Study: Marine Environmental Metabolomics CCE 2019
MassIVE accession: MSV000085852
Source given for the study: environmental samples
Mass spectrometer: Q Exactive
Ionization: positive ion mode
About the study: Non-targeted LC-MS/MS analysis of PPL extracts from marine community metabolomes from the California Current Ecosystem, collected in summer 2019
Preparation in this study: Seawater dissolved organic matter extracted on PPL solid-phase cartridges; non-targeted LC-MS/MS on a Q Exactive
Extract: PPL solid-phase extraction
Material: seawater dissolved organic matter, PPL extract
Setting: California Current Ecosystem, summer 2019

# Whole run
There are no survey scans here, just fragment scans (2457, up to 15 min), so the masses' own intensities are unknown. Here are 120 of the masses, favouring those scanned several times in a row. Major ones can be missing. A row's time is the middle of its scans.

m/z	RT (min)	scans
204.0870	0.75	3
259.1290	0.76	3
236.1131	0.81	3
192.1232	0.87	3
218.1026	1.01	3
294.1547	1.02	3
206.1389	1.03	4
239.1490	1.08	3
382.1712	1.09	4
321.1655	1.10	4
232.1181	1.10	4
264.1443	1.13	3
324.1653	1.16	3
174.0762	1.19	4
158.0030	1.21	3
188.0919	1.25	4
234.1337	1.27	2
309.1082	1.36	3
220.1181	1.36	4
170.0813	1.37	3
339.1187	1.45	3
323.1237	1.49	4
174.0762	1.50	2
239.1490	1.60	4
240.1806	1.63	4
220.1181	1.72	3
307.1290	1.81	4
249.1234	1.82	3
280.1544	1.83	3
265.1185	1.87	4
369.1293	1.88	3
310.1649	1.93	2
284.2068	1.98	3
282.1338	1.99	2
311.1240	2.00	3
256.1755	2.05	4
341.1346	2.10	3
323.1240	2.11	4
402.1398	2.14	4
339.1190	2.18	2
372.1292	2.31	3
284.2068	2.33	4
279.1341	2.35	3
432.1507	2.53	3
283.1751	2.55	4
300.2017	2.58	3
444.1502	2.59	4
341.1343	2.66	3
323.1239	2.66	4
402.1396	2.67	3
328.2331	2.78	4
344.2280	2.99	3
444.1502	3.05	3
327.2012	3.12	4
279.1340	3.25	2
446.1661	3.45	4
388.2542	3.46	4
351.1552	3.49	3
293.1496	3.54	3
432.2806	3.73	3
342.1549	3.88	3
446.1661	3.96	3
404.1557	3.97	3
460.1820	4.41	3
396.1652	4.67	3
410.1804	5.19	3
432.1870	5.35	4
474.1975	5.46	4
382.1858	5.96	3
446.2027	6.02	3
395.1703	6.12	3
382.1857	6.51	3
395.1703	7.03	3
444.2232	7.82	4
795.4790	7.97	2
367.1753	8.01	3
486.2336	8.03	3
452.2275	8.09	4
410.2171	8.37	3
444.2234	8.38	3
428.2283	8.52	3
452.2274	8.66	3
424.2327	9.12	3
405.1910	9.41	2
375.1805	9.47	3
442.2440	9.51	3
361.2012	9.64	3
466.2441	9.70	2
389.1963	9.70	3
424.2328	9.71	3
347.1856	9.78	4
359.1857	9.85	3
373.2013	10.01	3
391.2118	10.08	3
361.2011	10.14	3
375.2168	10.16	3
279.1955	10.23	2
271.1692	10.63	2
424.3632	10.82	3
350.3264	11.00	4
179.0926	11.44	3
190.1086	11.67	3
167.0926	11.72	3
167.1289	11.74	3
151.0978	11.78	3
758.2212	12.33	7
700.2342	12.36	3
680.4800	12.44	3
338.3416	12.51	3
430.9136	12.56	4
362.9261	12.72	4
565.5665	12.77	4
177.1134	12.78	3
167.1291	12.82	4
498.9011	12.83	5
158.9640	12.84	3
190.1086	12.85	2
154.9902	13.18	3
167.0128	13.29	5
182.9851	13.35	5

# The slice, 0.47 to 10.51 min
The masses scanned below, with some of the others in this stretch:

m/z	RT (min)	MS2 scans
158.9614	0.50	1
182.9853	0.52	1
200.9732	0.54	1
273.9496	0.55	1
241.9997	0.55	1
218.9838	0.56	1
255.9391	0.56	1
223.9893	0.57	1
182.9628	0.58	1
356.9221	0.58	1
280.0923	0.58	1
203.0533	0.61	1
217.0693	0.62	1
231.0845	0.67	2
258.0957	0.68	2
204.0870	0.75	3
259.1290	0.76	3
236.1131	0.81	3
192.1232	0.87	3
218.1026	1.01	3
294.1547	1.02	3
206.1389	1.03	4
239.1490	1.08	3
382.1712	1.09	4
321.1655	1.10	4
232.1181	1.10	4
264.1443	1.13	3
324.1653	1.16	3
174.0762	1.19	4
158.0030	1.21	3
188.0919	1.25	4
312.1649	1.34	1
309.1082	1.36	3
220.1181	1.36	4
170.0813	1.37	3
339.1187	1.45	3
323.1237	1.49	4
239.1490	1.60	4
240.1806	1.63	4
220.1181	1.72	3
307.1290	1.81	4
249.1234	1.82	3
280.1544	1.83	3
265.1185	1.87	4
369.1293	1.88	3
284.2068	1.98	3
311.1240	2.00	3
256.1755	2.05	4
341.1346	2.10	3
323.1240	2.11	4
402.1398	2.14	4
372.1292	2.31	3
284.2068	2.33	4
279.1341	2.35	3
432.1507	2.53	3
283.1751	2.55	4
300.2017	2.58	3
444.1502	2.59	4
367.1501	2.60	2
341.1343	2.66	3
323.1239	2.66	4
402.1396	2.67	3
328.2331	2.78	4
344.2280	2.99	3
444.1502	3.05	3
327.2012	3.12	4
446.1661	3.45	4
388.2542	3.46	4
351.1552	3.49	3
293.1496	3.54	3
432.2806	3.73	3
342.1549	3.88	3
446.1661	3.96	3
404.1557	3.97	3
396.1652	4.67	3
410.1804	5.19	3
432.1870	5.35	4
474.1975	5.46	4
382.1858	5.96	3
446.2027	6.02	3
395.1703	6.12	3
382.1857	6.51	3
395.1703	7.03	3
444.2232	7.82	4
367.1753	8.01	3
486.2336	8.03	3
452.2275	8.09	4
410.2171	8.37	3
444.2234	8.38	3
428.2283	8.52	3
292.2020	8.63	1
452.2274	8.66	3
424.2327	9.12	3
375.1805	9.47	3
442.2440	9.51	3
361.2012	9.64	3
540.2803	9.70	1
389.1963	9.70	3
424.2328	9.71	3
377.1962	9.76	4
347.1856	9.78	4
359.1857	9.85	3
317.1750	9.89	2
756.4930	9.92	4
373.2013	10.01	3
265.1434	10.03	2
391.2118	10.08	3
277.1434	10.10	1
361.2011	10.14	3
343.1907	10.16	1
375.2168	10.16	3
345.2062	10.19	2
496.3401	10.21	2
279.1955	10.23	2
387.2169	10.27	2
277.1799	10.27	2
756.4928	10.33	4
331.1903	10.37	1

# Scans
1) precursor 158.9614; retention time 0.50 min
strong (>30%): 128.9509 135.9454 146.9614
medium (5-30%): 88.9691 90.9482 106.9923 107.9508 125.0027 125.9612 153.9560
Likely salt cluster ion.

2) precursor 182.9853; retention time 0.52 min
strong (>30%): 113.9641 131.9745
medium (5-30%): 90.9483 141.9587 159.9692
Likely inorganic or metal-containing ion.

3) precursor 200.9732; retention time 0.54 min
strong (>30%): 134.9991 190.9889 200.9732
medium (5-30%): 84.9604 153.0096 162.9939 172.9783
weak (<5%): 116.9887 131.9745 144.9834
Probably not a sample metabolite as such: calcium adduct ion, CaC8H3NO3+.

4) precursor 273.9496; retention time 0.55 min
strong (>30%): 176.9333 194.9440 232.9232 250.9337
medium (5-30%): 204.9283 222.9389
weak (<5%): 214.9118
Likely inorganic or metal-containing ion.

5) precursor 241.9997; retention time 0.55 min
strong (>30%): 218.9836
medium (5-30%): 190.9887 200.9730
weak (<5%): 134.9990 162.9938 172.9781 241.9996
Likely inorganic or metal-containing ion.

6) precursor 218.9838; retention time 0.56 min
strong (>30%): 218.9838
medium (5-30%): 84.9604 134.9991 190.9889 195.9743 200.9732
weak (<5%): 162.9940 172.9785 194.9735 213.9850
Likely inorganic or metal-containing ion.

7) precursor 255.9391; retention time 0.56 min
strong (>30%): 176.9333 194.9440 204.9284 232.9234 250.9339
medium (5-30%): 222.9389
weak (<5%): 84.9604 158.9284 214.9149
Likely inorganic or metal-containing ion.

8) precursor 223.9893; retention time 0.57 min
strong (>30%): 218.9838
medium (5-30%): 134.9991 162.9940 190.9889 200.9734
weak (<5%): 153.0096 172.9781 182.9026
Likely metal adduct ion.

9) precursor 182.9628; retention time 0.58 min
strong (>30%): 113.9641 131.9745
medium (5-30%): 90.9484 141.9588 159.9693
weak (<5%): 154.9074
Likely inorganic or metal-containing ion.

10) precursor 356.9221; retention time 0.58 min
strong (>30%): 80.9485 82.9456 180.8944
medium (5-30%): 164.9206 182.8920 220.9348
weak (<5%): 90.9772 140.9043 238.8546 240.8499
Likely inorganic or metal-containing ion.

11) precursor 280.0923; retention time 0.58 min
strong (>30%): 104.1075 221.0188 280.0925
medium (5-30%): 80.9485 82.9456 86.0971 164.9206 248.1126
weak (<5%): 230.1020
[M+Na]+ of C8H20NO6P; best candidate, uncertain: Glycero-3-phosphocholine, C[N+](C)(C)CCOP(=O)([O-])OCC(O)CO. Likely class: Glycerophospholipids.
Peak assignments: 86.0971 = C5H12N+ (loss of C3H8NaO6P); 104.1075 = C5H14NO+ (loss of C3H6NaO5P); 221.0188 = C5H11NaO6P+ (loss of C3H9N); 280.0925 = C8H20NNaO6P+ precursor
Possible structures for C8H20NO6P [M+Na]+ (probability): Glycero-3-phosphocholine, C[N+](C)(C)CCOP(=O)([O-])OCC(O)CO, p=63%; beta-glycerylphosphocholine, C[N+](C)(C)CCOP(=O)([O-])OC(CO)CO, p=4%; none of these, p=33%

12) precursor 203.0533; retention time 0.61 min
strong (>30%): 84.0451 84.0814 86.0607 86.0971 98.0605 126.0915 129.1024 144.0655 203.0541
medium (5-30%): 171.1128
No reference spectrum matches. Formula: undetermined. Small ions: 98.0605 C5H8NO+, 84.0451 C4H6NO+.

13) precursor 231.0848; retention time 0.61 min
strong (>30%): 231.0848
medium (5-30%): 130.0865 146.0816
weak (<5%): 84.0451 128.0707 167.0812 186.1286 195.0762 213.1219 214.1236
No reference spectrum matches. Formula: undetermined. Small ions: 84.0451 C4H6NO+.

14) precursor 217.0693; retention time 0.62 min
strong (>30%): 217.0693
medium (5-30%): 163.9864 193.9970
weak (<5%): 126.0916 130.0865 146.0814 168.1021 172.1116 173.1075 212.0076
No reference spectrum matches. Formula: undetermined.

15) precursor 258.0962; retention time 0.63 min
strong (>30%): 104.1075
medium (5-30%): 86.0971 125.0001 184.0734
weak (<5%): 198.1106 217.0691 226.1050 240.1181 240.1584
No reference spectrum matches. Formula: undetermined. Small ions: 104.1075 C5H14NO+, 86.0971 C5H12N+.

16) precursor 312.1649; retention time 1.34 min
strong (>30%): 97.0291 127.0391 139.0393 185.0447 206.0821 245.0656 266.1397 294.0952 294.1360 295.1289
Best ion formula, uncertain: C12H26NO8+. This ion alone may not settle the call.

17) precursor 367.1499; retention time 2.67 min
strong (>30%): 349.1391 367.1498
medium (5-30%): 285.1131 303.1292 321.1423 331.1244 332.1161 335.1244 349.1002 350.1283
Best ion formula, uncertain: C17H23N2O7+. This ion alone may not settle the call.

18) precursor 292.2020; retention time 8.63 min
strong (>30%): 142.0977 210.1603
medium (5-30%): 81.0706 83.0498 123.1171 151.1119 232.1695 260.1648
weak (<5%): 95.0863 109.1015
Ion C16H26N3O2+, likely [M+H]+ of C16H25N3O2; structure open.
Peak assignments: 81.0706 = C6H9+; 83.0498 = C5H7O+; 123.1171 = C9H15+ (loss of C7H11N3O2); 142.0977 = C6H12N3O+ (loss of C10H14O); 151.1119 = C10H15O+ (loss of C6H11N3O); 210.1603 = C11H20N3O+ (loss of C5H6O); 232.1695 = C15H22NO+ (loss of CH4N2O)
Possible structures for C16H25N3O2 [M+H]+ (probability): CC(C)=CCCC(C)=CC(=O)NC(=N)NC(=O)C=C(C)C, p=42%; none of these, p=58%

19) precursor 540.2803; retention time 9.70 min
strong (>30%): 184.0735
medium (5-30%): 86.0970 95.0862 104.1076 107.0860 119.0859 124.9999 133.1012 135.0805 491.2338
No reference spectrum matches. Candidate ion formulas, none certain: C27H42NO10+ 0.76. Under C27H42NO10+: peaks explained: 135.0805 C9H11O+, 133.1012 C10H13+, 119.0859 C9H11+, 107.0860 C8H11+, 95.0862 C7H11+.

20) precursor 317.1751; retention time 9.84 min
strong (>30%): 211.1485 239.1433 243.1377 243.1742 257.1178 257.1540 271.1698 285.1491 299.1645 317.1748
The ion is C19H25O4+.
Peak assignments: 211.1485 = C16H19+ (loss of C3H6O4); 239.1433 = C17H19O+ (loss of C2H6O3); 243.1742 = C17H23O+ (loss of C2H2O3); 257.1178 = C16H17O3+ (loss of C3H8O); 257.1540 = C17H21O2+ (loss of C2H4O2); 271.1698 = C18H23O2+ (loss of CH2O2); 285.1491 = C18H21O3+ (loss of CH4O); 299.1645 = C19H23O3+ (loss of H2O); 317.1748 = C19H25O4+ precursor

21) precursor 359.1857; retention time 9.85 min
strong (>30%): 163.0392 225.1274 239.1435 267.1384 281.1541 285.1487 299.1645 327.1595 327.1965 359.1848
The ion is C21H27O5+.
Peak assignments: 163.0392 = C9H7O3+ (loss of C12H20O2); 225.1274 = C16H17O+ (loss of C5H10O4); 239.1435 = C17H19O+ (loss of C4H8O4); 267.1384 = C18H19O2+ (loss of C3H8O3); 281.1541 = C19H21O2+ (loss of C2H6O3); 285.1487 = C18H21O3+ (loss of C3H6O2); 299.1645 = C19H23O3+ (loss of C2H4O2); 327.1595 = C20H23O4+ (loss of CH4O); 359.1848 = C21H27O5+ precursor

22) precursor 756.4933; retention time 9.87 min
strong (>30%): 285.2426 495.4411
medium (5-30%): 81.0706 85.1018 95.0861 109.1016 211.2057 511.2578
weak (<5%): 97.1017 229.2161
Lipid: SQDG 14:0_14:0 (C37H70O12S, [M+NH4]+).
Peak assignments: 81.0706 = C6H9+; 85.1018 = C6H13+; 95.0861 = C7H11+; 97.1017 = C7H13+; 109.1016 = C8H13+; 211.2057 = C14H27O+; 229.2161 = C14H29O2+; 285.2426 = C17H33O3+; 495.4411 = C31H59O4+; 511.2578 = C23H43O10S+

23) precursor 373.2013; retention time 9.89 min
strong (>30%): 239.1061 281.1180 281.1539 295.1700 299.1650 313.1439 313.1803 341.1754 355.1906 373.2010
The ion is C22H29O5+.
Peak assignments: 281.1539 = C19H21O2+ (loss of C3H8O3); 295.1700 = C20H23O2+ (loss of C2H6O3); 299.1650 = C19H23O3+ (loss of C3H6O2); 313.1439 = C19H21O4+ (loss of C3H8O); 313.1803 = C20H25O3+ (loss of C2H4O2); 341.1754 = C21H25O4+ (loss of CH4O); 355.1906 = C22H27O4+ (loss of H2O); 373.2010 = C22H29O5+ precursor

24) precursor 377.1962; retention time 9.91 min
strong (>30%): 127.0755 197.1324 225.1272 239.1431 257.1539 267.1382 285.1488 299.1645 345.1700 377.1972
Ion C21H29O6+, likely [M+H]+ of C21H28O6; structure open. Likely class: Prenol lipids.
Peak assignments: 127.0755 = C7H11O2+; 197.1324 = C15H17+ (loss of C6H12O6); 239.1431 = C17H19O+ (loss of C4H10O5); 257.1539 = C17H21O2+ (loss of C4H8O4); 267.1382 = C18H19O2+; 285.1488 = C18H21O3+ (loss of C3H8O3); 299.1645 = C19H23O3+ (loss of C2H6O3); 345.1700 = C20H25O5+ (loss of CH4O); 377.1972 = C21H29O6+ precursor

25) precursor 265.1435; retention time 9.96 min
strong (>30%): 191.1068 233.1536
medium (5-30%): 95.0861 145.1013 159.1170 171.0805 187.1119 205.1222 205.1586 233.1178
Ion C15H21O4+, likely [M+H]+ of C15H20O4; structure open.
Peak assignments: 95.0861 = C7H11+ (loss of C8H10O4); 145.1013 = C11H13+ (loss of C4H8O4); 159.1170 = C12H15+ (loss of C3H6O4); 171.0805 = C12H11O+; 187.1119 = C13H15O+ (loss of C2H6O3); 191.1068 = C12H15O2+ (loss of C3H6O2); 205.1222 = C13H17O2+ (loss of C2H4O2); 233.1178 = C14H17O3+ (loss of CH4O)

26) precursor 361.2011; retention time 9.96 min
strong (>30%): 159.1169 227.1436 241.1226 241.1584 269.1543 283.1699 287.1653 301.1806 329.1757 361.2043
The ion is C21H29O5+.
Peak assignments: 159.1169 = C12H15+; 227.1436 = C16H19O+ (loss of C5H10O4); 241.1226 = C16H17O2+ (loss of C5H12O3); 269.1543 = C18H21O2+ (loss of C3H8O3); 283.1699 = C19H23O2+ (loss of C2H6O3); 287.1653 = C18H23O3+ (loss of C3H6O2); 301.1806 = C19H25O3+ (loss of C2H4O2); 329.1757 = C20H25O4+ (loss of CH4O); 361.2043 = C21H29O5+ precursor

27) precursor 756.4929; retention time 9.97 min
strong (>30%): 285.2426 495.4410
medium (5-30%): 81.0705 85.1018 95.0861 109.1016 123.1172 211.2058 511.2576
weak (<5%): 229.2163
SQDG 14:0_14:0, C37H70O12S, [M+NH4]+; sulfoquinovosyldiacylglycerol by its class-specific fragments.
Peak assignments: 81.0705 = C6H9+; 85.1018 = C6H13+; 95.0861 = C7H11+; 109.1016 = C8H13+; 123.1172 = C9H15+; 211.2058 = C14H27O+; 229.2163 = C14H29O2+; 285.2426 = C17H33O3+; 495.4410 = C31H59O4+; 511.2576 = C23H43O10S+

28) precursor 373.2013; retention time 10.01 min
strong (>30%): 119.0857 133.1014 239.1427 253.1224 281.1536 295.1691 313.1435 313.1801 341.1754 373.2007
The ion is C22H29O5+.
Peak assignments: 119.0857 = C9H11+; 133.1014 = C10H13+; 253.1224 = C17H17O2+ (loss of C5H12O3); 281.1536 = C19H21O2+ (loss of C3H8O3); 313.1435 = C19H21O4+ (loss of C3H8O); 313.1801 = C20H25O3+ (loss of C2H4O2); 341.1754 = C21H25O4+ (loss of CH4O); 373.2007 = C22H29O5+ precursor

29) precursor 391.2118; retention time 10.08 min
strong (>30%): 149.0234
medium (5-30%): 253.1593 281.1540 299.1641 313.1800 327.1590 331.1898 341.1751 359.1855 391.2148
The ion is C22H31O6+.
Peak assignments: 149.0234 = C8H5O3+; 253.1593 = C18H21O+ (loss of C4H10O5); 281.1540 = C19H21O2+; 299.1641 = C19H23O3+ (loss of C3H8O3); 313.1800 = C20H25O3+ (loss of C2H6O3); 327.1590 = C20H23O4+; 341.1751 = C21H25O4+; 359.1855 = C21H27O5+ (loss of CH4O); 391.2148 = C22H31O6+ precursor

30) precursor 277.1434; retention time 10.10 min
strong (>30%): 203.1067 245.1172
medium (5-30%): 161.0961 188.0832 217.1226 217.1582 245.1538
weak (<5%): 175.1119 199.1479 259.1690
The ion is C16H21O4+.
Peak assignments: 161.0961 = C11H13O+ (loss of C5H8O3); 199.1479 = C15H19+ (loss of CH2O4); 203.1067 = C13H15O2+ (loss of C3H6O2); 217.1226 = C14H17O2+ (loss of C2H4O2); 245.1172 = C15H17O3+ (loss of CH4O)

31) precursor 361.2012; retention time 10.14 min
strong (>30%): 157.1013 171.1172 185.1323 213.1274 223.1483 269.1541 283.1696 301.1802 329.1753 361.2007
The ion is C21H29O5+.
Peak assignments: 157.1013 = C12H13+; 171.1172 = C13H15+ (loss of C8H14O5); 185.1323 = C14H17+ (loss of C7H12O5); 213.1274 = C15H17O+ (loss of C6H12O4); 223.1483 = C17H19+ (loss of C4H10O5); 269.1541 = C18H21O2+ (loss of C3H8O3); 283.1696 = C19H23O2+ (loss of C2H6O3); 301.1802 = C19H25O3+ (loss of C2H4O2); 329.1753 = C20H25O4+ (loss of CH4O); 361.2007 = C21H29O5+ precursor

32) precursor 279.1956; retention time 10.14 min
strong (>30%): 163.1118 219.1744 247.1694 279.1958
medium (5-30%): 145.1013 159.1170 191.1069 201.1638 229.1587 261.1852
The ion is C17H27O3+.
Peak assignments: 145.1013 = C11H13+ (loss of C6H14O3); 159.1170 = C12H15+ (loss of C5H12O3); 163.1118 = C11H15O+ (loss of C6H12O2); 191.1069 = C12H15O2+ (loss of C5H12O); 201.1638 = C15H21+ (loss of C2H6O3); 219.1744 = C15H23O+ (loss of C2H4O2); 229.1587 = C16H21O+; 247.1694 = C16H23O2+ (loss of CH4O); 261.1852 = C17H25O2+ (loss of H2O); 279.1958 = C17H27O3+ precursor

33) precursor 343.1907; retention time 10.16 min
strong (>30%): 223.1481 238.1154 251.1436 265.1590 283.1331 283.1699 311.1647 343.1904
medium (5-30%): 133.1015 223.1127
The ion is C21H27O4+.
Peak assignments: 133.1015 = C10H13+; 223.1127 = C16H15O+ (loss of C5H12O3); 223.1481 = C17H19+ (loss of C4H8O4); 251.1436 = C18H19O+ (loss of C3H8O3); 265.1590 = C19H21O+ (loss of C2H6O3); 283.1331 = C18H19O3+ (loss of C3H8O); 283.1699 = C19H23O2+ (loss of C2H4O2); 311.1647 = C20H23O3+ (loss of CH4O); 343.1904 = C21H27O4+ precursor

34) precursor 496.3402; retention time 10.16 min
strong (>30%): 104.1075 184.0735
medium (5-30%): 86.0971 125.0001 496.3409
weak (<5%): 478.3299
[M+H]+ of LPC 16:0, C24H50NO7P (rule-based lipid annotation).
Peak assignments: 86.0971 = C5H12N+; 104.1075 = C5H14NO+; 125.0001 = C2H6O4P+; 184.0735 = C5H15NO4P+; 478.3299 = C24H49NO6P+ (loss of H2O); 496.3409 = C24H51NO7P+ precursor

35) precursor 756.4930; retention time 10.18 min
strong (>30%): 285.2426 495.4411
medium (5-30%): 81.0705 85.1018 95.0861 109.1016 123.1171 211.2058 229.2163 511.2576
Fragments are those of a sulfoquinovosyldiacylglycerol. Mass fits SQDG 14:0_14:0, C37H70O12S, as [M+NH4]+.
Peak assignments: 81.0705 = C6H9+; 85.1018 = C6H13+; 95.0861 = C7H11+; 109.1016 = C8H13+; 123.1171 = C9H15+; 211.2058 = C14H27O+; 229.2163 = C14H29O2+; 285.2426 = C17H33O3+; 495.4411 = C31H59O4+; 511.2576 = C23H43O10S+

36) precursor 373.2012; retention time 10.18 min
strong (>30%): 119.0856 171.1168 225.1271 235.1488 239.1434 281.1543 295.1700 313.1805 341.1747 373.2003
The ion is C22H29O5+. Possibly formed in the source.
Peak assignments: 119.0856 = C9H11+; 171.1168 = C13H15+; 235.1488 = C18H19+ (loss of C4H10O5); 239.1434 = C17H19O+ (loss of C5H10O4); 281.1543 = C19H21O2+ (loss of C3H8O3); 295.1700 = C20H23O2+ (loss of C2H6O3); 313.1805 = C20H25O3+ (loss of C2H4O2); 341.1747 = C21H25O4+ (loss of CH4O); 373.2003 = C22H29O5+ precursor

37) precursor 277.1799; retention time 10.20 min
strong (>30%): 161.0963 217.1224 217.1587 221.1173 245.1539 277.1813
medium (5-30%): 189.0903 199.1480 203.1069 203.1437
The ion is C17H25O3+.
Peak assignments: 161.0963 = C11H13O+ (loss of C6H12O2); 199.1480 = C15H19+ (loss of C2H6O3); 203.1069 = C13H15O2+ (loss of C4H10O); 203.1437 = C14H19O+ (loss of C3H6O2); 217.1224 = C14H17O2+ (loss of C3H8O); 217.1587 = C15H21O+ (loss of C2H4O2); 221.1173 = C13H17O3+ (loss of C4H8); 245.1539 = C16H21O2+ (loss of CH4O); 277.1813 = C17H25O3+ precursor

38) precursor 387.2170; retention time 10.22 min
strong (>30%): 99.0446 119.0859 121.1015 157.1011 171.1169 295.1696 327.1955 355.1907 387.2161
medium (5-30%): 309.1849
The ion is C23H31O5+.
Peak assignments: 99.0446 = C5H7O2+; 119.0859 = C9H11+; 121.1015 = C9H13+; 157.1011 = C12H13+; 171.1169 = C13H15+; 295.1696 = C20H23O2+ (loss of C3H8O3); 309.1849 = C21H25O2+ (loss of C2H6O3); 327.1955 = C21H27O3+ (loss of C2H4O2); 355.1907 = C22H27O4+ (loss of CH4O); 387.2161 = C23H31O5+ precursor

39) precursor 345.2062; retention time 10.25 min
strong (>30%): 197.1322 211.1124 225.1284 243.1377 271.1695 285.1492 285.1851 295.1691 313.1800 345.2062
The ion is C21H29O4+.
Peak assignments: 197.1322 = C15H17+ (loss of C6H12O4); 211.1124 = C15H15O+ (loss of C6H14O3); 225.1284 = C16H17O+ (loss of C5H12O3); 271.1695 = C18H23O2+ (loss of C3H6O2); 285.1492 = C18H21O3+ (loss of C3H8O); 285.1851 = C19H25O2+ (loss of C2H4O2); 313.1800 = C20H25O3+ (loss of CH4O); 345.2062 = C21H29O4+ precursor

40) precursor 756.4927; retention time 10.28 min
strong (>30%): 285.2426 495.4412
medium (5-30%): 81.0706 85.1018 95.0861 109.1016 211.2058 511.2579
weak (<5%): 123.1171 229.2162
The fragments point to sulfoquinovosyldiacylglycerol: SQDG 14:0_14:0, C37H70O12S, [M+NH4]+.
Peak assignments: 81.0706 = C6H9+; 85.1018 = C6H13+; 95.0861 = C7H11+; 109.1016 = C8H13+; 123.1171 = C9H15+; 211.2058 = C14H27O+; 229.2162 = C14H29O2+; 285.2426 = C17H33O3+; 495.4412 = C31H59O4+; 511.2579 = C23H43O10S+

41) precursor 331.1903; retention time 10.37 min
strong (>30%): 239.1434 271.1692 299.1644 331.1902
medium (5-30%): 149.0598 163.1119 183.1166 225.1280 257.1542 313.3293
The ion is C20H27O4+.
Peak assignments: 149.0598 = C9H9O2+ (loss of C11H18O2); 163.1119 = C11H15O+ (loss of C9H12O3); 183.1166 = C14H15+ (loss of C6H12O4); 225.1280 = C16H17O+ (loss of C4H10O3); 239.1434 = C17H19O+ (loss of C3H8O3); 257.1542 = C17H21O2+ (loss of C3H6O2); 271.1692 = C18H23O2+ (loss of C2H4O2); 299.1644 = C19H23O3+ (loss of CH4O); 331.1902 = C20H27O4+ precursor

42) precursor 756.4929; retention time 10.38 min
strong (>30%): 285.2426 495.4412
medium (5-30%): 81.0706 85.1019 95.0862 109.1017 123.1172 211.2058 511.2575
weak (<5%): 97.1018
SQDG 14:0_14:0, C37H70O12S, [M+NH4]+; sulfoquinovosyldiacylglycerol by its class-specific fragments. Branching and the place of the chain on the backbone are not determined.
Peak assignments: 81.0706 = C6H9+; 85.1019 = C6H13+; 95.0862 = C7H11+; 97.1018 = C7H13+; 109.1017 = C8H13+; 123.1172 = C9H15+; 211.2058 = C14H27O+; 285.2426 = C17H33O3+; 495.4412 = C31H59O4+; 511.2575 = C23H43O10S+

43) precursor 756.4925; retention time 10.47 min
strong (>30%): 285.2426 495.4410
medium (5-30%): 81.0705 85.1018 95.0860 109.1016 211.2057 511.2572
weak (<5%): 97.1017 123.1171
Level 3: SQDG 14:0_14:0 | C37H70O12S | [M+NH4]+.
Peak assignments: 81.0705 = C6H9+; 85.1018 = C6H13+; 95.0860 = C7H11+; 97.1017 = C7H13+; 109.1016 = C8H13+; 123.1171 = C9H15+; 211.2057 = C14H27O+; 285.2426 = C17H33O3+; 495.4410 = C31H59O4+; 511.2572 = C23H43O10S+

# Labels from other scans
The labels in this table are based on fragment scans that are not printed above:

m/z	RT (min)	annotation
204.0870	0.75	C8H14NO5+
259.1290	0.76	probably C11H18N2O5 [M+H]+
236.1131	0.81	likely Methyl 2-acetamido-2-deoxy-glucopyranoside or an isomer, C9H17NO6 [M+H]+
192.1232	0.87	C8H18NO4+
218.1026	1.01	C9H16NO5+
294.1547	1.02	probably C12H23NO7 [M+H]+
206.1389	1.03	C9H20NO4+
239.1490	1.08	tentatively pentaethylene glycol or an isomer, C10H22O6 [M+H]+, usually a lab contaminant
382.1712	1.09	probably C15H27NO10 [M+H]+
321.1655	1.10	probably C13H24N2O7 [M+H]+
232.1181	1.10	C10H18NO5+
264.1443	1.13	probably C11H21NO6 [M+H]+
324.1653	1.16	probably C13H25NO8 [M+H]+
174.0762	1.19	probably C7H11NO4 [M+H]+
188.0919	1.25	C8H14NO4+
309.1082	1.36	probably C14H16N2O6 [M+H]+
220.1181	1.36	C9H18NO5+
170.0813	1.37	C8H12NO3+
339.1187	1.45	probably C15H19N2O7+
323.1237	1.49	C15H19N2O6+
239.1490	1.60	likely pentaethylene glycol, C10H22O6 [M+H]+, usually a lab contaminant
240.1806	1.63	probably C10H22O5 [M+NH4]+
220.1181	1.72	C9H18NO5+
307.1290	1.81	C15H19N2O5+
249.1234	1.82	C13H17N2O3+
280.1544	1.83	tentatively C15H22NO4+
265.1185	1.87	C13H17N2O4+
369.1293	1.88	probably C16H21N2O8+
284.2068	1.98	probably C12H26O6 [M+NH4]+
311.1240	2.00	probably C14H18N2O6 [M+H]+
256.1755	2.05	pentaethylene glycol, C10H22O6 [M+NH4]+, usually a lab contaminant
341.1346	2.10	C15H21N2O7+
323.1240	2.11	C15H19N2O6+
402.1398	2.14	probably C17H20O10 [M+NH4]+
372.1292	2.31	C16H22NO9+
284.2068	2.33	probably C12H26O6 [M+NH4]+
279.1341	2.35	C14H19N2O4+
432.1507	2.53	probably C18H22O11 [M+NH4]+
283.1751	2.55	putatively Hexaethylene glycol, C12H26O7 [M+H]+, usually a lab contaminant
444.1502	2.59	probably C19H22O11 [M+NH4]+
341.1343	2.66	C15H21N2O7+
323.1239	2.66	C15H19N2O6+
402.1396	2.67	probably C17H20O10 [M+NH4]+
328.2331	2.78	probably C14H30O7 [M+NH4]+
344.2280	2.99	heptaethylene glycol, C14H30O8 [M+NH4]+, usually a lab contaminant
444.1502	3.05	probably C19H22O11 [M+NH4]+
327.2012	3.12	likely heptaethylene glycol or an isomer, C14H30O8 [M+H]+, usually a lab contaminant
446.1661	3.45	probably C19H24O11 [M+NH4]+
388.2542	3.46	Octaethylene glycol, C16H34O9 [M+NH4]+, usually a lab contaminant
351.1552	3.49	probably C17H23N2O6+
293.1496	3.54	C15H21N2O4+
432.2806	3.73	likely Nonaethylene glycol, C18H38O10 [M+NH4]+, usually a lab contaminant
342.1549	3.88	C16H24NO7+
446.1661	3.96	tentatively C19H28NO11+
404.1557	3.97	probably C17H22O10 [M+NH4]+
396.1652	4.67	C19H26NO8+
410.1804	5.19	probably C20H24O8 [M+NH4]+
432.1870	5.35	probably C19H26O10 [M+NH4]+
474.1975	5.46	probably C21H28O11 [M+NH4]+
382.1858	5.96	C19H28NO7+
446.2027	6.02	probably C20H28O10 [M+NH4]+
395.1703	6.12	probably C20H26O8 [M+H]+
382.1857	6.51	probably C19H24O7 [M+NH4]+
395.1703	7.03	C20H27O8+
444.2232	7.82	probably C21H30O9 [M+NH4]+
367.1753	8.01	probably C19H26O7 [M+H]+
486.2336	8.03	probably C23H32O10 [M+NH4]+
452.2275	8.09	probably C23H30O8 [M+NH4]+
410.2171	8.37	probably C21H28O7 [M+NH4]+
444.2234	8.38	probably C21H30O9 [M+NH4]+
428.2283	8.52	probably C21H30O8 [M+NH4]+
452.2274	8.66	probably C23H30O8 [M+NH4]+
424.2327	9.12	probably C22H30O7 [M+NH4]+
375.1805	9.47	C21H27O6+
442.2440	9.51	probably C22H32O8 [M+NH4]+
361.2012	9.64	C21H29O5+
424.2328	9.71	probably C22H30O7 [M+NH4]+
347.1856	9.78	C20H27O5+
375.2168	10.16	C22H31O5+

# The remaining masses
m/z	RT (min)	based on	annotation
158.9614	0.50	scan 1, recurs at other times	probably a salt cluster ion (perhaps background, or a peak's tail)
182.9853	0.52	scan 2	probably an inorganic or metal-containing ion
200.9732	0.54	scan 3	probably a calcium adduct ion
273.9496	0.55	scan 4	probably an inorganic or metal-containing ion
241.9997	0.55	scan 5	probably an inorganic or metal-containing ion
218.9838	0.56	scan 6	probably an inorganic or metal-containing ion
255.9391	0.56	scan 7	probably an inorganic or metal-containing ion
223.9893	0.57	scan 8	probably a metal adduct ion
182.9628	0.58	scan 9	probably an inorganic or metal-containing ion
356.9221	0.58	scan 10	probably an inorganic or metal-containing ion
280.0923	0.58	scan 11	tentatively Glycero-3-phosphocholine, C8H20NO6P [M+Na]+
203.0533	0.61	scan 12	unknown
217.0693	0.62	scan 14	unknown
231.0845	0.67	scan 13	unknown
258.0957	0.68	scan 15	unknown
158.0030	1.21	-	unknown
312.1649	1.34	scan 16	tentatively C12H26NO8+
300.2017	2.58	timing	probably [M+NH4]+ of the molecule that gives 283.1751 (putatively Hexaethylene glycol), usually a lab contaminant
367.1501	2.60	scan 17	tentatively C17H23N2O7+
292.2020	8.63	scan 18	probably C16H25N3O2 [M+H]+
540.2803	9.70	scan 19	unknown
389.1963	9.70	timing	probably [M+H-H2O]+ of the molecule that gives 424.2328 (C22H30O7)
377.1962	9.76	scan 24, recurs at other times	probably C21H28O6 [M+H]+ (perhaps background, or a peak's tail)
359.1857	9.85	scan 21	C21H27O5+
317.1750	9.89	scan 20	C19H25O4+
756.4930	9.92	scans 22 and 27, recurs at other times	SQDG 14:0_14:0, C37H70O12S [M+NH4]+ (perhaps background, or a peak's tail)
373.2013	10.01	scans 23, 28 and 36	C22H29O5+
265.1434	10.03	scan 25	probably C15H20O4 [M+H]+
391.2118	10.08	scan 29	C22H31O6+
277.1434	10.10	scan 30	C16H21O4+
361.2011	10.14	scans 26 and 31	C21H29O5+
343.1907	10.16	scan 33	C21H27O4+
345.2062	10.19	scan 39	C21H29O4+
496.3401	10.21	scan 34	LPC 16:0, C24H50NO7P [M+H]+
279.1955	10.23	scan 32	C17H27O3+
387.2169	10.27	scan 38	C23H31O5+
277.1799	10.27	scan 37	C17H25O3+
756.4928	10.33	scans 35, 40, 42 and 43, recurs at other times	SQDG 14:0_14:0, C37H70O12S [M+NH4]+ (perhaps background, or a peak's tail)
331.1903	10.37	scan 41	C20H27O4+

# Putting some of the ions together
- At 2.55 min, 2 masses probably come from one molecule, putatively Hexaethylene glycol (C12H26O7), usually a lab contaminant: 283.1751 [M+H]+ and 300.2017 [M+NH4]+.
- At 9.71 min, 2 masses probably come from one molecule, C22H30O7: 424.2328 [M+NH4]+ and 389.1963 [M+H-H2O]+.